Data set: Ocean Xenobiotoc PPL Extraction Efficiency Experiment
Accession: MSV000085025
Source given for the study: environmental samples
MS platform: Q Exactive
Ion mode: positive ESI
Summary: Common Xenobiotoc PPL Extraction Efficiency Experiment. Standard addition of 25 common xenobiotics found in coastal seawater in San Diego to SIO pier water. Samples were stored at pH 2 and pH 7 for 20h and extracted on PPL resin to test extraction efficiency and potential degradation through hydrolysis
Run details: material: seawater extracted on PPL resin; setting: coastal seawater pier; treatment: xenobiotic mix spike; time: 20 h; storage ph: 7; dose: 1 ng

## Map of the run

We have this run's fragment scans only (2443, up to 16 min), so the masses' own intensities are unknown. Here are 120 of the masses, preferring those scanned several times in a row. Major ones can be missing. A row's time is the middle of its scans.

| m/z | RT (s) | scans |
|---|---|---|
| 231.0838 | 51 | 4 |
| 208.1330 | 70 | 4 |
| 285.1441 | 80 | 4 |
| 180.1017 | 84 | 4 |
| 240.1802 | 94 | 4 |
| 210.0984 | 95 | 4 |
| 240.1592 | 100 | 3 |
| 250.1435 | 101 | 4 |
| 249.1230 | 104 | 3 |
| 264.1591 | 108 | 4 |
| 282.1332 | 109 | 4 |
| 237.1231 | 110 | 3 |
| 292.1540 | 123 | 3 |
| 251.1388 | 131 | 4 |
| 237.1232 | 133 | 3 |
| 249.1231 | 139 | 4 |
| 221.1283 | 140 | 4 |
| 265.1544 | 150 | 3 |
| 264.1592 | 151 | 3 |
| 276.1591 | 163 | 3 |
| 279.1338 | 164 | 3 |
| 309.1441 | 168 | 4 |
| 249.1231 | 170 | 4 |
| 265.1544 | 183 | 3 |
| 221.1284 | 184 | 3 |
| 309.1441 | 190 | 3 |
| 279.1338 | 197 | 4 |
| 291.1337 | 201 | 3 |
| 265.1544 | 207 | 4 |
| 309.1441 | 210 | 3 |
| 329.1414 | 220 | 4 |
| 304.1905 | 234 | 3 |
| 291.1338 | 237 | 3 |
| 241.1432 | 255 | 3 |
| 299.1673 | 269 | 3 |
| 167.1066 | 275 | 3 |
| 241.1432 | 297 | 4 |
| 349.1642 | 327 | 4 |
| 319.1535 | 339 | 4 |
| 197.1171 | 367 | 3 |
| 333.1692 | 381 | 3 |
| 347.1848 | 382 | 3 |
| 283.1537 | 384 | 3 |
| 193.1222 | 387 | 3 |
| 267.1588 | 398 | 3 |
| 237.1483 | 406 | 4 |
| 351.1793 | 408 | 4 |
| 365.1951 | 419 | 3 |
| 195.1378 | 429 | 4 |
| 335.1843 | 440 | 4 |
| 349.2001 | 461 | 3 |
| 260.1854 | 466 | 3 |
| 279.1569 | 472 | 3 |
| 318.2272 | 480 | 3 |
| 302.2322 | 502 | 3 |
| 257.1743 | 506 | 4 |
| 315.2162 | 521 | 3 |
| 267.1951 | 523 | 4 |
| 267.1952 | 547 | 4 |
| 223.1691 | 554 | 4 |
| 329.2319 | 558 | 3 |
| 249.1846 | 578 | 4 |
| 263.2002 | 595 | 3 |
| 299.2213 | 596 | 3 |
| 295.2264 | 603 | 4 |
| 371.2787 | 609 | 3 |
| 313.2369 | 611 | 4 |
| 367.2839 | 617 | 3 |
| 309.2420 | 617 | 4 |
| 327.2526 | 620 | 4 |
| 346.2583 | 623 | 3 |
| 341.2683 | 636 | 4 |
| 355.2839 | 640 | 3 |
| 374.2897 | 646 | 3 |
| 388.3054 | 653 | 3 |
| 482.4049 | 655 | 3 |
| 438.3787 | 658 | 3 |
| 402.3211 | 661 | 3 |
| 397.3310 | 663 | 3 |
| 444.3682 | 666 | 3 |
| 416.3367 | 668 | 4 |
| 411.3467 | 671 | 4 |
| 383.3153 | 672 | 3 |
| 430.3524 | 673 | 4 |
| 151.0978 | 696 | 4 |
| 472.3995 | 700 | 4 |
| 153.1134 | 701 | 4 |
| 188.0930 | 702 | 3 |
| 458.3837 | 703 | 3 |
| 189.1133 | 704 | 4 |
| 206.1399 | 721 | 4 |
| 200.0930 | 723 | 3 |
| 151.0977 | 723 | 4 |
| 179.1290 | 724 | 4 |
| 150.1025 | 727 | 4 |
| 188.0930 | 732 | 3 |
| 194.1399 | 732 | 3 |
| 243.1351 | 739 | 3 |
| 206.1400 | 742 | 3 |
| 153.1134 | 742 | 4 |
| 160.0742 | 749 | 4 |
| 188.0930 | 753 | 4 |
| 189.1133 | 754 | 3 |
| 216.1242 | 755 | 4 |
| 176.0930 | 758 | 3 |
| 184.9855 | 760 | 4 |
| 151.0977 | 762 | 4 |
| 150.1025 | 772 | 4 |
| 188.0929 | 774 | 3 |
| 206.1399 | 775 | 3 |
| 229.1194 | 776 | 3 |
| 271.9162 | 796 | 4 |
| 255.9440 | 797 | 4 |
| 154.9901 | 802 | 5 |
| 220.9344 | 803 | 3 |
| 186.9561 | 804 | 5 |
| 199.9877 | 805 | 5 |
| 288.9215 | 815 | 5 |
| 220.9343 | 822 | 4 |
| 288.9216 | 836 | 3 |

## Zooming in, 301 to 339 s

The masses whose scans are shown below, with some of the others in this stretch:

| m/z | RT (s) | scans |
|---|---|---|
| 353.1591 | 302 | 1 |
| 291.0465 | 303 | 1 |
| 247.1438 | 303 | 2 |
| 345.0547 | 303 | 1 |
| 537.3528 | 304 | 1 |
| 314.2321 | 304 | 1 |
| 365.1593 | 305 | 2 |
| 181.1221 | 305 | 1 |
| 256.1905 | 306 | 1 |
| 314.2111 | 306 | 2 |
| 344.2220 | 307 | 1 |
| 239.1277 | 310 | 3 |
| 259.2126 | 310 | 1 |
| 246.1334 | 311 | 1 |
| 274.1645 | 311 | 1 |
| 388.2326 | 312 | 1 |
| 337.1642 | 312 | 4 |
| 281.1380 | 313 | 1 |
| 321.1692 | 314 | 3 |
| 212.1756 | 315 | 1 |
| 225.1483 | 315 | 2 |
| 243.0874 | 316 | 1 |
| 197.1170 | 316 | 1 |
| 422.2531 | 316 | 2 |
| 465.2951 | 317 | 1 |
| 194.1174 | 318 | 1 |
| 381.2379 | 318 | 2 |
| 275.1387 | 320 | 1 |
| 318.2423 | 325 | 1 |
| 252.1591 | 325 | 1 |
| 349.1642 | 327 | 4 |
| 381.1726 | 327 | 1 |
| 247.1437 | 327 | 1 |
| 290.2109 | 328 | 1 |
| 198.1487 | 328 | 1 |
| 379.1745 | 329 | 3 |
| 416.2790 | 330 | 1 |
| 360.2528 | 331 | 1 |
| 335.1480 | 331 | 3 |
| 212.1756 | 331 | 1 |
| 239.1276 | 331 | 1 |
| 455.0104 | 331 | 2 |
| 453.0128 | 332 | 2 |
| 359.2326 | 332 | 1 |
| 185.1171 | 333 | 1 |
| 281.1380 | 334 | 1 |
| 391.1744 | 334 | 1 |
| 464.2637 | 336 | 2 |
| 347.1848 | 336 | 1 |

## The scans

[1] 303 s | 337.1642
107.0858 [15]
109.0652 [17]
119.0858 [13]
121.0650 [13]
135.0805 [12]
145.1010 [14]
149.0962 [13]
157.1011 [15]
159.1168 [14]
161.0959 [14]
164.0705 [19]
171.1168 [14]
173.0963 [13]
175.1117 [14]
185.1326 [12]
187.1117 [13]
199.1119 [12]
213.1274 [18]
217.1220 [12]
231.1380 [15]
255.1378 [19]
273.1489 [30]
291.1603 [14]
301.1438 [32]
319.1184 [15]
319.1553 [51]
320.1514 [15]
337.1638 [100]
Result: C18H25O6+; most likely C18H24O6 as [M+H]+. No structure assigned. Confidence 0.91.
Annotated peaks: 107.0858 C8H11+; 109.0652 C7H9O+; 119.0858 C9H11+; 121.0650 C8H9O+; 135.0805 C9H11O+; 149.0962 C10H13O+; 157.1011 C12H13+; 159.1168 C12H15+; 161.0959 C11H13O+; 171.1168 C13H15+; 173.0963 C12H13O+; 175.1117 C12H15O+; 185.1326 C14H17+; 187.1117 C13H15O+; 199.1119 C14H15O+; 213.1274 C15H17O+; 217.1220 C14H17O2+; 231.1380 C15H19O2+; 255.1378 C17H19O2+; 273.1489 C17H21O3+ (loss of CH2O2 + H2O); 291.1603 C17H23O4+ (loss of CH2O2); 301.1438 C18H21O4+ (loss of 2 H2O); 319.1553 C18H23O5+ (loss of H2O); 337.1638 C18H25O6+ (precursor)

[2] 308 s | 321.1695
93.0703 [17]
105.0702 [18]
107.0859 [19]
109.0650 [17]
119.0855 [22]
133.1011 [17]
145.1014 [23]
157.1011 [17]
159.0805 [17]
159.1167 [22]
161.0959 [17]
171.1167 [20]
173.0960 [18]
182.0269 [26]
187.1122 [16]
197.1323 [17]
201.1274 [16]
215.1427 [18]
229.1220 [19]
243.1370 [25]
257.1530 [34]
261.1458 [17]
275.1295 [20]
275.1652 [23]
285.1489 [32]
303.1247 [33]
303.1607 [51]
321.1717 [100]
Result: C18H25O5+; most likely C18H24O5 as [M+H]+. No structure assigned. Confidence 0.89.
Annotated peaks: 93.0703 C7H9+; 105.0702 C8H9+; 107.0859 C8H11+; 109.0650 C7H9O+; 119.0855 C9H11+; 157.1011 C12H13+; 159.0805 C11H11O+; 159.1167 C12H15+; 161.0959 C11H13O+; 171.1167 C13H15+; 173.0960 C12H13O+; 187.1122 C13H15O+; 197.1323 C15H17+; 201.1274 C14H17O+; 215.1427 C15H19O+; 229.1220 C15H17O2+ (loss of C3H8O3); 275.1652 C17H23O3+ (loss of CH2O2); 285.1489 C18H21O3+ (loss of 2 H2O); 321.1717 C18H25O5+ (precursor)

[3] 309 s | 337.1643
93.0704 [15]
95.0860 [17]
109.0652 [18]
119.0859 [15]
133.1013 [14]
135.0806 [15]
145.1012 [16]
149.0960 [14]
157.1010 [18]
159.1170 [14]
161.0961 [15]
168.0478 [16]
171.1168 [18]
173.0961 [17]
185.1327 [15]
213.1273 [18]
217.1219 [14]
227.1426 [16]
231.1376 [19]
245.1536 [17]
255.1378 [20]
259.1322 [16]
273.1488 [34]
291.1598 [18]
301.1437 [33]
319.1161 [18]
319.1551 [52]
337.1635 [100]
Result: C18H25O6+; most likely C18H24O6 as [M+H]+. No structure assigned. Confidence 0.91.
Annotated peaks: 93.0704 C7H9+; 95.0860 C7H11+; 109.0652 C7H9O+; 119.0859 C9H11+; 135.0806 C9H11O+; 149.0960 C10H13O+; 157.1010 C12H13+; 159.1170 C12H15+; 161.0961 C11H13O+; 171.1168 C13H15+; 173.0961 C12H13O+; 185.1327 C14H17+; 213.1273 C15H17O+; 217.1219 C14H17O2+; 227.1426 C16H19O+; 231.1376 C15H19O2+; 245.1536 C16H21O2+ (loss of C2H4O4); 255.1378 C17H19O2+; 273.1488 C17H21O3+ (loss of CH2O2 + H2O); 291.1598 C17H23O4+ (loss of CH2O2); 301.1437 C18H21O4+ (loss of 2 H2O); 319.1551 C18H23O5+ (loss of H2O); 337.1635 C18H25O6+ (precursor)

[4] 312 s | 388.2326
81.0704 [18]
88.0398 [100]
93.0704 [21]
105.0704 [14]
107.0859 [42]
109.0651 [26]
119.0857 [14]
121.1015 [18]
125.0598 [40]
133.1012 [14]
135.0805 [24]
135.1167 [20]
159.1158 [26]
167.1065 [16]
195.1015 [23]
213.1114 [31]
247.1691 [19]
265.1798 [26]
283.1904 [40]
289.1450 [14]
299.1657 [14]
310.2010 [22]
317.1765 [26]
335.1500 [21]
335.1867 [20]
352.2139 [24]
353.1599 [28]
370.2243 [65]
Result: By mass alone: 135.1167 C10H15+, 135.0805 C9H11O+, 125.0598 C7H9O2+, 119.0857 C9H11+, 109.0651 C7H9O+, 107.0859 C8H11+, 105.0704 C8H9+, 93.0704 C7H9+, 88.0398 C3H6NO2+, 81.0704 C6H9+.

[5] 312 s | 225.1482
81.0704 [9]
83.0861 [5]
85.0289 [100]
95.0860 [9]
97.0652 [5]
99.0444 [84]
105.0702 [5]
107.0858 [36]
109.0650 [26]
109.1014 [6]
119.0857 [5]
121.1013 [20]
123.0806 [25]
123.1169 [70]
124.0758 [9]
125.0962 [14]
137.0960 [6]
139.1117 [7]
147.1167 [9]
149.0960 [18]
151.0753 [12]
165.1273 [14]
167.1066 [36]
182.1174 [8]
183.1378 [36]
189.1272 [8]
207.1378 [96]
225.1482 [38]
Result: The ion is C13H21O3+. Confidence 1.00.
Annotated peaks: 81.0704 C6H9+; 83.0861 C6H11+; 85.0289 C4H5O2+; 95.0860 C7H11+; 97.0652 C6H9O+; 99.0444 C5H7O2+; 105.0702 C8H9+; 107.0858 C8H11+; 109.0650 C7H9O+; 109.1014 C8H13+; 119.0857 C9H11+; 123.1169 C9H15+; 125.0962 C8H13O+; 137.0960 C9H13O+ (loss of C4H8O2); 139.1117 C9H15O+ (loss of C4H6O2); 147.1167 C11H15+ (loss of C2H6O3); 149.0960 C10H13O+ (loss of C3H8O2); 151.0753 C9H11O2+ (loss of C4H10O); 165.1273 C11H17O+ (loss of C2H4O2); 167.1066 C10H15O2+ (loss of C3H6O); 183.1378 C11H19O2+ (loss of C2H2O); 189.1272 C13H17O+ (loss of 2 H2O); 207.1378 C13H19O2+ (loss of H2O); 225.1482 C13H21O3+ (precursor)

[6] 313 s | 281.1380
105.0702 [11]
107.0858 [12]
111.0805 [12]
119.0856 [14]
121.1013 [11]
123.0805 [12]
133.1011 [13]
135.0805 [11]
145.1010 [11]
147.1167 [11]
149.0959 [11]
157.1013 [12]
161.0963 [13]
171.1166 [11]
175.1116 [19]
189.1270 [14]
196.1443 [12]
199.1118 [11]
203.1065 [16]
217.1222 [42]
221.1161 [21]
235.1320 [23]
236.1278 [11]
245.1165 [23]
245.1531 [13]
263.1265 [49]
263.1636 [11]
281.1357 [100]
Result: Neutral losses: 2 H2O to 245.1165, CH2O2 + H2O to 217.1222, C6H10O4 to 135.0805, C6H10O5 to 119.0856. By mass alone: 157.1013 C12H13+, 149.0959 C10H13O+, 147.1167 C11H15+, 135.0805 C9H11O+, 119.0856 C9H11+, 111.0805 C7H11O+, 107.0858 C8H11+, 105.0702 C8H9+.

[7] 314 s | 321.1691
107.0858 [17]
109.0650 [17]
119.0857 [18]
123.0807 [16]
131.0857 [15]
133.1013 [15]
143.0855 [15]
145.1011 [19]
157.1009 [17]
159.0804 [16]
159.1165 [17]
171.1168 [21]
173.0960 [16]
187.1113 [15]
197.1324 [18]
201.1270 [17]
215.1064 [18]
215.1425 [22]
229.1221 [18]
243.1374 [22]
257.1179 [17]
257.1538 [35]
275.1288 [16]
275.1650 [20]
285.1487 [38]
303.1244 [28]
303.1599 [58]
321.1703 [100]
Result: C18H25O5+; most likely C18H24O5 as [M+H]+. No structure assigned. Confidence 0.90.
Annotated peaks: 107.0858 C8H11+; 109.0650 C7H9O+; 119.0857 C9H11+; 131.0857 C10H11+; 143.0855 C11H11+; 157.1009 C12H13+; 159.0804 C11H11O+; 159.1165 C12H15+; 171.1168 C13H15+; 173.0960 C12H13O+; 187.1113 C13H15O+; 197.1324 C15H17+; 201.1270 C14H17O+; 215.1064 C14H15O2+; 215.1425 C15H19O+; 229.1221 C15H17O2+ (loss of C3H8O3); 257.1179 C16H17O3+; 257.1538 C17H21O2+ (loss of CH2O2 + H2O); 275.1288 C16H19O4+ (loss of C2H6O); 275.1650 C17H23O3+ (loss of CH2O2); 285.1487 C18H21O3+ (loss of 2 H2O); 303.1599 C18H23O4+ (loss of H2O); 321.1703 C18H25O5+ (precursor)

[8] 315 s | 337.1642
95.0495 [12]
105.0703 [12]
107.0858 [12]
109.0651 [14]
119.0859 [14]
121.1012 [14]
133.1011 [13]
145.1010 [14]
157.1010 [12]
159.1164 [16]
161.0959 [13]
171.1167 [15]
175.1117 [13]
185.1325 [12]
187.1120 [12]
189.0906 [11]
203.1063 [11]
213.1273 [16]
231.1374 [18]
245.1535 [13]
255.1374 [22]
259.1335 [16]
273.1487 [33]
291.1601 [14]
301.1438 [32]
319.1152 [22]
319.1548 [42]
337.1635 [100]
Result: C18H25O6+; most likely C18H24O6 as [M+H]+. No structure assigned. Confidence 0.92.
Annotated peaks: 95.0495 C6H7O+; 105.0703 C8H9+; 107.0858 C8H11+; 109.0651 C7H9O+; 119.0859 C9H11+; 157.1010 C12H13+; 159.1164 C12H15+; 161.0959 C11H13O+; 171.1167 C13H15+; 175.1117 C12H15O+; 185.1325 C14H17+; 187.1120 C13H15O+; 189.0906 C12H13O2+; 203.1063 C13H15O2+; 213.1273 C15H17O+; 231.1374 C15H19O2+; 245.1535 C16H21O2+ (loss of C2H4O4); 259.1335 C16H19O3+ (loss of C2H6O3); 273.1487 C17H21O3+ (loss of CH2O2 + H2O); 291.1601 C17H23O4+ (loss of CH2O2); 301.1438 C18H21O4+ (loss of 2 H2O); 319.1548 C18H23O5+ (loss of H2O); 337.1635 C18H25O6+ (precursor)

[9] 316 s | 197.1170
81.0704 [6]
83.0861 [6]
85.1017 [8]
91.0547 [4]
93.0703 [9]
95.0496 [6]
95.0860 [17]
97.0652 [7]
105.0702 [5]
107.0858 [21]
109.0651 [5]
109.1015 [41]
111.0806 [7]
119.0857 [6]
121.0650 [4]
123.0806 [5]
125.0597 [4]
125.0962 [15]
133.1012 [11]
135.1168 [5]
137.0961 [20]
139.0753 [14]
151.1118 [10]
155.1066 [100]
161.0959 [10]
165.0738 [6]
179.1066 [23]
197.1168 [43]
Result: The ion is C11H17O3+. Confidence 1.00.
Annotated peaks: 81.0704 C6H9+; 83.0861 C6H11+; 85.1017 C6H13+; 93.0703 C7H9+; 95.0496 C6H7O+; 95.0860 C7H11+; 97.0652 C6H9O+; 105.0702 C8H9+ (loss of C3H8O3); 107.0858 C8H11+ (loss of C3H6O3); 109.0651 C7H9O+ (loss of C4H8O2); 109.1015 C8H13+ (loss of C3H4O3); 111.0806 C7H11O+ (loss of C4H6O2); 119.0857 C9H11+ (loss of C2H6O3); 121.0650 C8H9O+ (loss of C3H8O2); 125.0962 C8H13O+ (loss of C3H4O2); 135.1168 C10H15+ (loss of CH2O3); 137.0961 C9H13O+ (loss of C2H4O2); 139.0753 C8H11O2+ (loss of C3H6O); 151.1118 C10H15O+ (loss of CH2O2); 155.1066 C9H15O2+ (loss of C2H2O); 161.0959 C11H13O+ (loss of 2 H2O); 179.1066 C11H15O2+ (loss of H2O); 197.1168 C11H17O3+ (precursor)

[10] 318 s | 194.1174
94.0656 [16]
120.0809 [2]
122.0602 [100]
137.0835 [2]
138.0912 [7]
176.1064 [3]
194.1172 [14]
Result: The ion is C11H16NO2+. Confidence 1.00.
Annotated peaks: 94.0656 C6H8N+; 122.0602 C7H8NO+ (loss of C4H8O); 138.0912 C8H12NO+ (loss of C3H4O); 194.1172 C11H16NO2+ (precursor)

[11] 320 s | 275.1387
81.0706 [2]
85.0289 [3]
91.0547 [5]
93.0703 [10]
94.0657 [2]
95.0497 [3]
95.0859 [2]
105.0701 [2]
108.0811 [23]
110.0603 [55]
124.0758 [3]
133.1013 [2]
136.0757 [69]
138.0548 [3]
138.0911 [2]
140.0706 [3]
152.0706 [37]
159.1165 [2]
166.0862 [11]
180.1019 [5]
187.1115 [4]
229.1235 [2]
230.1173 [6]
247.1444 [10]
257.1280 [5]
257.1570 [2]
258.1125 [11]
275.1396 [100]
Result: The ion is C15H19N2O3+. Confidence 0.94.
Annotated peaks: 91.0547 C7H7+; 93.0703 C7H9+; 95.0497 C6H7O+; 108.0811 C7H10N+; 110.0603 C6H8NO+; 136.0757 C8H10NO+; 140.0706 C7H10NO2+; 152.0706 C8H10NO2+; 166.0862 C9H12NO2+; 180.1019 C10H14NO2+ (loss of C5H5NO); 187.1115 C13H15O+ (loss of C2H4N2O2); 230.1173 C14H16NO2+ (loss of CH3NO); 247.1444 C14H19N2O2+ (loss of CO); 257.1280 C15H17N2O2+ (loss of H2O); 258.1125 C15H16NO3+ (loss of NH3); 275.1396 C15H19N2O3+ (precursor)

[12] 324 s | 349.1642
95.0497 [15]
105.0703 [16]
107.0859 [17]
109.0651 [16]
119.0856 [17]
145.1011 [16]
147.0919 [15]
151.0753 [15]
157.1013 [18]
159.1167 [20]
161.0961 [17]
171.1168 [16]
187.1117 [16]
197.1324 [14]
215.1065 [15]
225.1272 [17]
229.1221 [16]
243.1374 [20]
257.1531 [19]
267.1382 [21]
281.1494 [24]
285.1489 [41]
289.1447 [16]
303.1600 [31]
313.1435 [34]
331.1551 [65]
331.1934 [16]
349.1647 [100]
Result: C19H25O6+; most likely C19H24O6 as [M+H]+. No structure assigned. Confidence 0.86.
Annotated peaks: 95.0497 C6H7O+; 105.0703 C8H9+; 107.0859 C8H11+; 109.0651 C7H9O+; 119.0856 C9H11+; 151.0753 C9H11O2+; 157.1013 C12H13+; 159.1167 C12H15+; 161.0961 C11H13O+; 171.1168 C13H15+; 187.1117 C13H15O+; 197.1324 C15H17+; 215.1065 C14H15O2+; 225.1272 C16H17O+; 229.1221 C15H17O2+; 243.1374 C16H19O2+; 257.1531 C17H21O2+ (loss of C2H4O4); 267.1382 C18H19O2+; 285.1489 C18H21O3+ (loss of CH2O2 + H2O); 289.1447 C17H21O4+ (loss of C2H4O2); 303.1600 C18H23O4+ (loss of CH2O2); 313.1435 C19H21O4+ (loss of 2 H2O); 331.1551 C19H23O5+ (loss of H2O); 349.1647 C19H25O6+ (precursor)

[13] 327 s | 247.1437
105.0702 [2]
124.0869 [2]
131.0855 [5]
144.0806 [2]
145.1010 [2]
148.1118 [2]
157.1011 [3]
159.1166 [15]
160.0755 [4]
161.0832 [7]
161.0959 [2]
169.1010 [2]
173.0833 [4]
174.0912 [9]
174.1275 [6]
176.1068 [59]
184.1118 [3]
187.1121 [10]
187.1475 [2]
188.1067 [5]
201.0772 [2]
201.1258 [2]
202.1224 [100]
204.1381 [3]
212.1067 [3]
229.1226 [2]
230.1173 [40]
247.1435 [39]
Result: The ion is C14H19N2O2+. Confidence 0.99.
Annotated peaks: 131.0855 C10H11+; 159.1166 C12H15+ (loss of C2H4N2O2); 174.0912 C11H12NO+ (loss of C3H7NO); 174.1275 C12H16N+ (loss of C2H3NO2); 176.1068 C11H14NO+ (loss of C3H5NO); 187.1121 C13H15O+ (loss of CH4N2O); 188.1067 C12H14NO+ (loss of C2H5NO); 202.1224 C13H16NO+ (loss of CH3NO); 230.1173 C14H16NO2+ (loss of NH3); 247.1435 C14H19N2O2+ (precursor)

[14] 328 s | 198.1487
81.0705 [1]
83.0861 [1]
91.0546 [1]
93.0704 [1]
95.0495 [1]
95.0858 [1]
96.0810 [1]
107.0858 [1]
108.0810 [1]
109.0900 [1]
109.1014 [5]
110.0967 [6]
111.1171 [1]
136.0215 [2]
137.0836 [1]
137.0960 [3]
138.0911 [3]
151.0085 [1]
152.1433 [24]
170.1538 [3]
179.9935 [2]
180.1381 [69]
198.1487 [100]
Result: The ion is C11H20NO2+. Confidence 1.00.
Annotated peaks: 109.1014 C8H13+ (loss of C3H7NO2); 110.0967 C7H12N+ (loss of C4H8O2); 138.0911 C8H12NO+ (loss of C3H8O); 152.1433 C10H18N+ (loss of CH2O2); 170.1538 C10H20NO+ (loss of CO); 180.1381 C11H18NO+ (loss of H2O); 198.1487 C11H20NO2+ (precursor)

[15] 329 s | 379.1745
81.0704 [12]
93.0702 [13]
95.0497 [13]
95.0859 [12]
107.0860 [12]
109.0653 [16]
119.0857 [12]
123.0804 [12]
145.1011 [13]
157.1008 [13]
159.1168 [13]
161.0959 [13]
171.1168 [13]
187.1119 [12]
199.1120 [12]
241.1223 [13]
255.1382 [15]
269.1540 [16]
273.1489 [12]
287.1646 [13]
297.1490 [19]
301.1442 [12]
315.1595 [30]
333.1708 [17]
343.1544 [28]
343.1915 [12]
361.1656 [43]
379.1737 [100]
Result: C20H27O7+; most likely C20H26O7 as [M+H]+. No structure assigned. Confidence 0.91.
Annotated peaks: 81.0704 C6H9+; 93.0702 C7H9+; 95.0497 C6H7O+; 95.0859 C7H11+; 107.0860 C8H11+; 109.0653 C7H9O+; 119.0857 C9H11+; 157.1008 C12H13+; 159.1168 C12H15+; 161.0959 C11H13O+; 171.1168 C13H15+; 187.1119 C13H15O+; 199.1120 C14H15O+; 241.1223 C16H17O2+; 255.1382 C17H19O2+; 269.1540 C18H21O2+; 273.1489 C17H21O3+; 287.1646 C18H23O3+ (loss of C2H4O4); 297.1490 C19H21O3+; 301.1442 C18H21O4+ (loss of C2H6O3); 315.1595 C19H23O4+ (loss of CH2O2 + H2O); 333.1708 C19H25O5+ (loss of CH2O2); 343.1544 C20H23O5+ (loss of 2 H2O); 361.1656 C20H25O6+ (loss of H2O); 379.1737 C20H27O7+ (precursor)

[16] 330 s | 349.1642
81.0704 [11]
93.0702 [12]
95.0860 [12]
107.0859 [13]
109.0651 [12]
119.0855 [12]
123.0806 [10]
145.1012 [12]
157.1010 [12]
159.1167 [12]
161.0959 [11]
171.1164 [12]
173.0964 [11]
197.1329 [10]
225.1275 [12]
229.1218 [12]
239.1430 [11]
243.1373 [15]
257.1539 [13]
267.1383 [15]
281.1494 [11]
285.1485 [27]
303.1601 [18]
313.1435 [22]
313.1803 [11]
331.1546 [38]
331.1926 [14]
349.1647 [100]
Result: C19H25O6+; most likely C19H24O6 as [M+H]+. No structure assigned. Confidence 0.87.
Annotated peaks: 81.0704 C6H9+; 93.0702 C7H9+; 95.0860 C7H11+; 107.0859 C8H11+; 109.0651 C7H9O+; 119.0855 C9H11+; 157.1010 C12H13+; 159.1167 C12H15+; 161.0959 C11H13O+; 171.1164 C13H15+; 173.0964 C12H13O+; 197.1329 C15H17+; 225.1275 C16H17O+; 229.1218 C15H17O2+; 239.1430 C17H19O+; 257.1539 C17H21O2+ (loss of C2H4O4); 267.1383 C18H19O2+; 285.1485 C18H21O3+ (loss of CH2O2 + H2O); 303.1601 C18H23O4+ (loss of CH2O2); 313.1435 C19H21O4+ (loss of 2 H2O); 331.1546 C19H23O5+ (loss of H2O); 349.1647 C19H25O6+ (precursor)

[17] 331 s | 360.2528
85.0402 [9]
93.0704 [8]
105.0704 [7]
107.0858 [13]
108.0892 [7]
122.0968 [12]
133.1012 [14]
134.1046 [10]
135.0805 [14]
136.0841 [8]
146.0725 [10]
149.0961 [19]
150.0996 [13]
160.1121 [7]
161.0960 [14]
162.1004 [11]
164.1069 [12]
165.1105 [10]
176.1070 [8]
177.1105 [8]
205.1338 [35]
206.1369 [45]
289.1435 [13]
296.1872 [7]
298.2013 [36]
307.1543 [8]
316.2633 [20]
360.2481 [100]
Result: Neutral losses: CO2 to 316.2633. By mass alone: 164.1069 C10H14NO+, 161.0960 C11H13O+, 160.1121 C11H14N+, 149.0961 C10H13O+, 135.0805 C9H11O+, 122.0968 C8H12N+, 107.0858 C8H11+, 105.0704 C8H9+, 93.0704 C7H9+, 85.0402 C3H5N2O+.

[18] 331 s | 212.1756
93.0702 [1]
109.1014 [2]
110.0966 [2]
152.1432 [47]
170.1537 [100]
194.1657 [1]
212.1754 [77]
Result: C11H22N3O+; most likely C11H21N3O as [M+H]+. No structure assigned. Confidence 0.82.
Annotated peaks: 152.1432 C10H18N+ (loss of CH4N2O); 170.1537 C10H20NO+ (loss of CH2N2); 212.1754 C11H22N3O+ (precursor)

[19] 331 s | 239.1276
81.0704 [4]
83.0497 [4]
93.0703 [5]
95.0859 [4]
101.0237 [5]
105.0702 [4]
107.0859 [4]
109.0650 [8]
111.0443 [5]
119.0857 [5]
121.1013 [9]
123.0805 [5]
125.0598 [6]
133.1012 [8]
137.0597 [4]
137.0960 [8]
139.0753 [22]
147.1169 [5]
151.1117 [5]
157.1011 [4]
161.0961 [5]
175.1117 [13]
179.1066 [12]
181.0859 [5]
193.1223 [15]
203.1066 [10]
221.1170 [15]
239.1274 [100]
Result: C13H19O4+; most likely C13H18O4 as [M+H]+. No structure assigned. Confidence 0.93.
Annotated peaks: 81.0704 C6H9+; 83.0497 C5H7O+; 93.0703 C7H9+; 95.0859 C7H11+; 101.0237 C4H5O3+; 105.0702 C8H9+; 107.0859 C8H11+; 109.0650 C7H9O+; 111.0443 C6H7O2+; 119.0857 C9H11+; 125.0598 C7H9O2+; 137.0597 C8H9O2+; 137.0960 C9H13O+; 139.0753 C8H11O2+; 147.1169 C11H15+ (loss of C2H4O4); 151.1117 C10H15O+ (loss of C3H4O3); 157.1011 C12H13+; 161.0961 C11H13O+ (loss of C2H6O3); 175.1117 C12H15O+ (loss of CH2O2 + H2O); 179.1066 C11H15O2+ (loss of C2H4O2); 181.0859 C10H13O3+ (loss of C3H6O); 193.1223 C12H17O2+ (loss of CH2O2); 203.1066 C13H15O2+ (loss of 2 H2O); 221.1170 C13H17O3+ (loss of H2O); 239.1274 C13H19O4+ (precursor)

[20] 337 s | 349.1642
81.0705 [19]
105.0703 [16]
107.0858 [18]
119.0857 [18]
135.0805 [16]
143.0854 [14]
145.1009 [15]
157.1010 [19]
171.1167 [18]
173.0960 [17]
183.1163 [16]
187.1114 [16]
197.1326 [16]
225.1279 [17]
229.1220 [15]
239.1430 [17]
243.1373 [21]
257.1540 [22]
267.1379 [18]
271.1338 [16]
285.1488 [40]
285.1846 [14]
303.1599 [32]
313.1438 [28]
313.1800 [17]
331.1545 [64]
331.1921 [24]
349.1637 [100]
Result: C19H25O6+; most likely C19H24O6 as [M+H]+. No structure assigned. Confidence 0.87.
Annotated peaks: 81.0705 C6H9+; 105.0703 C8H9+; 107.0858 C8H11+; 119.0857 C9H11+; 135.0805 C9H11O+; 143.0854 C11H11+; 157.1010 C12H13+; 171.1167 C13H15+; 173.0960 C12H13O+; 183.1163 C14H15+; 187.1114 C13H15O+; 197.1326 C15H17+; 225.1279 C16H17O+; 229.1220 C15H17O2+; 239.1430 C17H19O+; 257.1540 C17H21O2+ (loss of C2H4O4); 267.1379 C18H19O2+; 271.1338 C17H19O3+ (loss of C2H6O3); 285.1488 C18H21O3+ (loss of CH2O2 + H2O); 303.1599 C18H23O4+ (loss of CH2O2); 313.1438 C19H21O4+ (loss of 2 H2O); 331.1545 C19H23O5+ (loss of H2O); 349.1637 C19H25O6+ (precursor)

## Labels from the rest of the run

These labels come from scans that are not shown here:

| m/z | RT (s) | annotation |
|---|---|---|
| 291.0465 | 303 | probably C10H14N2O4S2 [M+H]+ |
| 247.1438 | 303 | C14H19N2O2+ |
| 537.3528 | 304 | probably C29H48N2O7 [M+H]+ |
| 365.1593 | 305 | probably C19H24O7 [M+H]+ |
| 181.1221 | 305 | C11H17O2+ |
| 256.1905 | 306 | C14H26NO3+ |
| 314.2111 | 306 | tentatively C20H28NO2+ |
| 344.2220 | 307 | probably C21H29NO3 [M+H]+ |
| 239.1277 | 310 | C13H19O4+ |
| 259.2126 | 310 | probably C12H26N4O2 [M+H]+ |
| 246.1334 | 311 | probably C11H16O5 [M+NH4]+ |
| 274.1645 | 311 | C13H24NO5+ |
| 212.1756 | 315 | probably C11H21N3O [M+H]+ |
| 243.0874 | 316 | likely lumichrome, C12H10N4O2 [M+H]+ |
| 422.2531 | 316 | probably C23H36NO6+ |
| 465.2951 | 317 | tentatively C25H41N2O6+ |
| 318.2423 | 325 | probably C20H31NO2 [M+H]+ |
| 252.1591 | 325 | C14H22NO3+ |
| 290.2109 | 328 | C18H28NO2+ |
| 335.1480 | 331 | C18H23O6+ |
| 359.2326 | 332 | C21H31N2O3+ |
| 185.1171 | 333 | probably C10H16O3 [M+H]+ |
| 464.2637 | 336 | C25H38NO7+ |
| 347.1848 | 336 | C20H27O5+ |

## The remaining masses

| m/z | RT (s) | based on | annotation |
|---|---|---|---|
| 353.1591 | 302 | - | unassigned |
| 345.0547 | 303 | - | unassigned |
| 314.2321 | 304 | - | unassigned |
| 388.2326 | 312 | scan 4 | unassigned |
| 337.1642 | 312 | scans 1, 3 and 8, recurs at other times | probably C18H24O6 [M+H]+ (perhaps background, or a peak's tail) |
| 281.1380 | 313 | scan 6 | unassigned |
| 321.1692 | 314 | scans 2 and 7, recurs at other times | probably C18H24O5 [M+H]+ (perhaps background, or a peak's tail) |
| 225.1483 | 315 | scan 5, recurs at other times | C13H21O3+ (perhaps background, or a peak's tail) |
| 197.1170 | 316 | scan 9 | C11H17O3+ |
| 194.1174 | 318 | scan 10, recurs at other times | C11H16NO2+ (perhaps background, or a peak's tail) |
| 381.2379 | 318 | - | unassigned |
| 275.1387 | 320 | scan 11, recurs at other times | C15H19N2O3+ (perhaps background, or a peak's tail) |
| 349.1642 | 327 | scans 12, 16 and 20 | probably C19H24O6 [M+H]+ |
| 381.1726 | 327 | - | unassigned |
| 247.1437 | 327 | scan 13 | C14H19N2O2+ |
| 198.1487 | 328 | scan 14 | C11H20NO2+ |
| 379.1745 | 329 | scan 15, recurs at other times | probably C20H26O7 [M+H]+ (perhaps background, or a peak's tail) |
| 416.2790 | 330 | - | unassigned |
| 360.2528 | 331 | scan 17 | unassigned |
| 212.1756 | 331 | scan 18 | probably C11H21N3O [M+H]+ |
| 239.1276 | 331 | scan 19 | probably C13H18O4 [M+H]+ |
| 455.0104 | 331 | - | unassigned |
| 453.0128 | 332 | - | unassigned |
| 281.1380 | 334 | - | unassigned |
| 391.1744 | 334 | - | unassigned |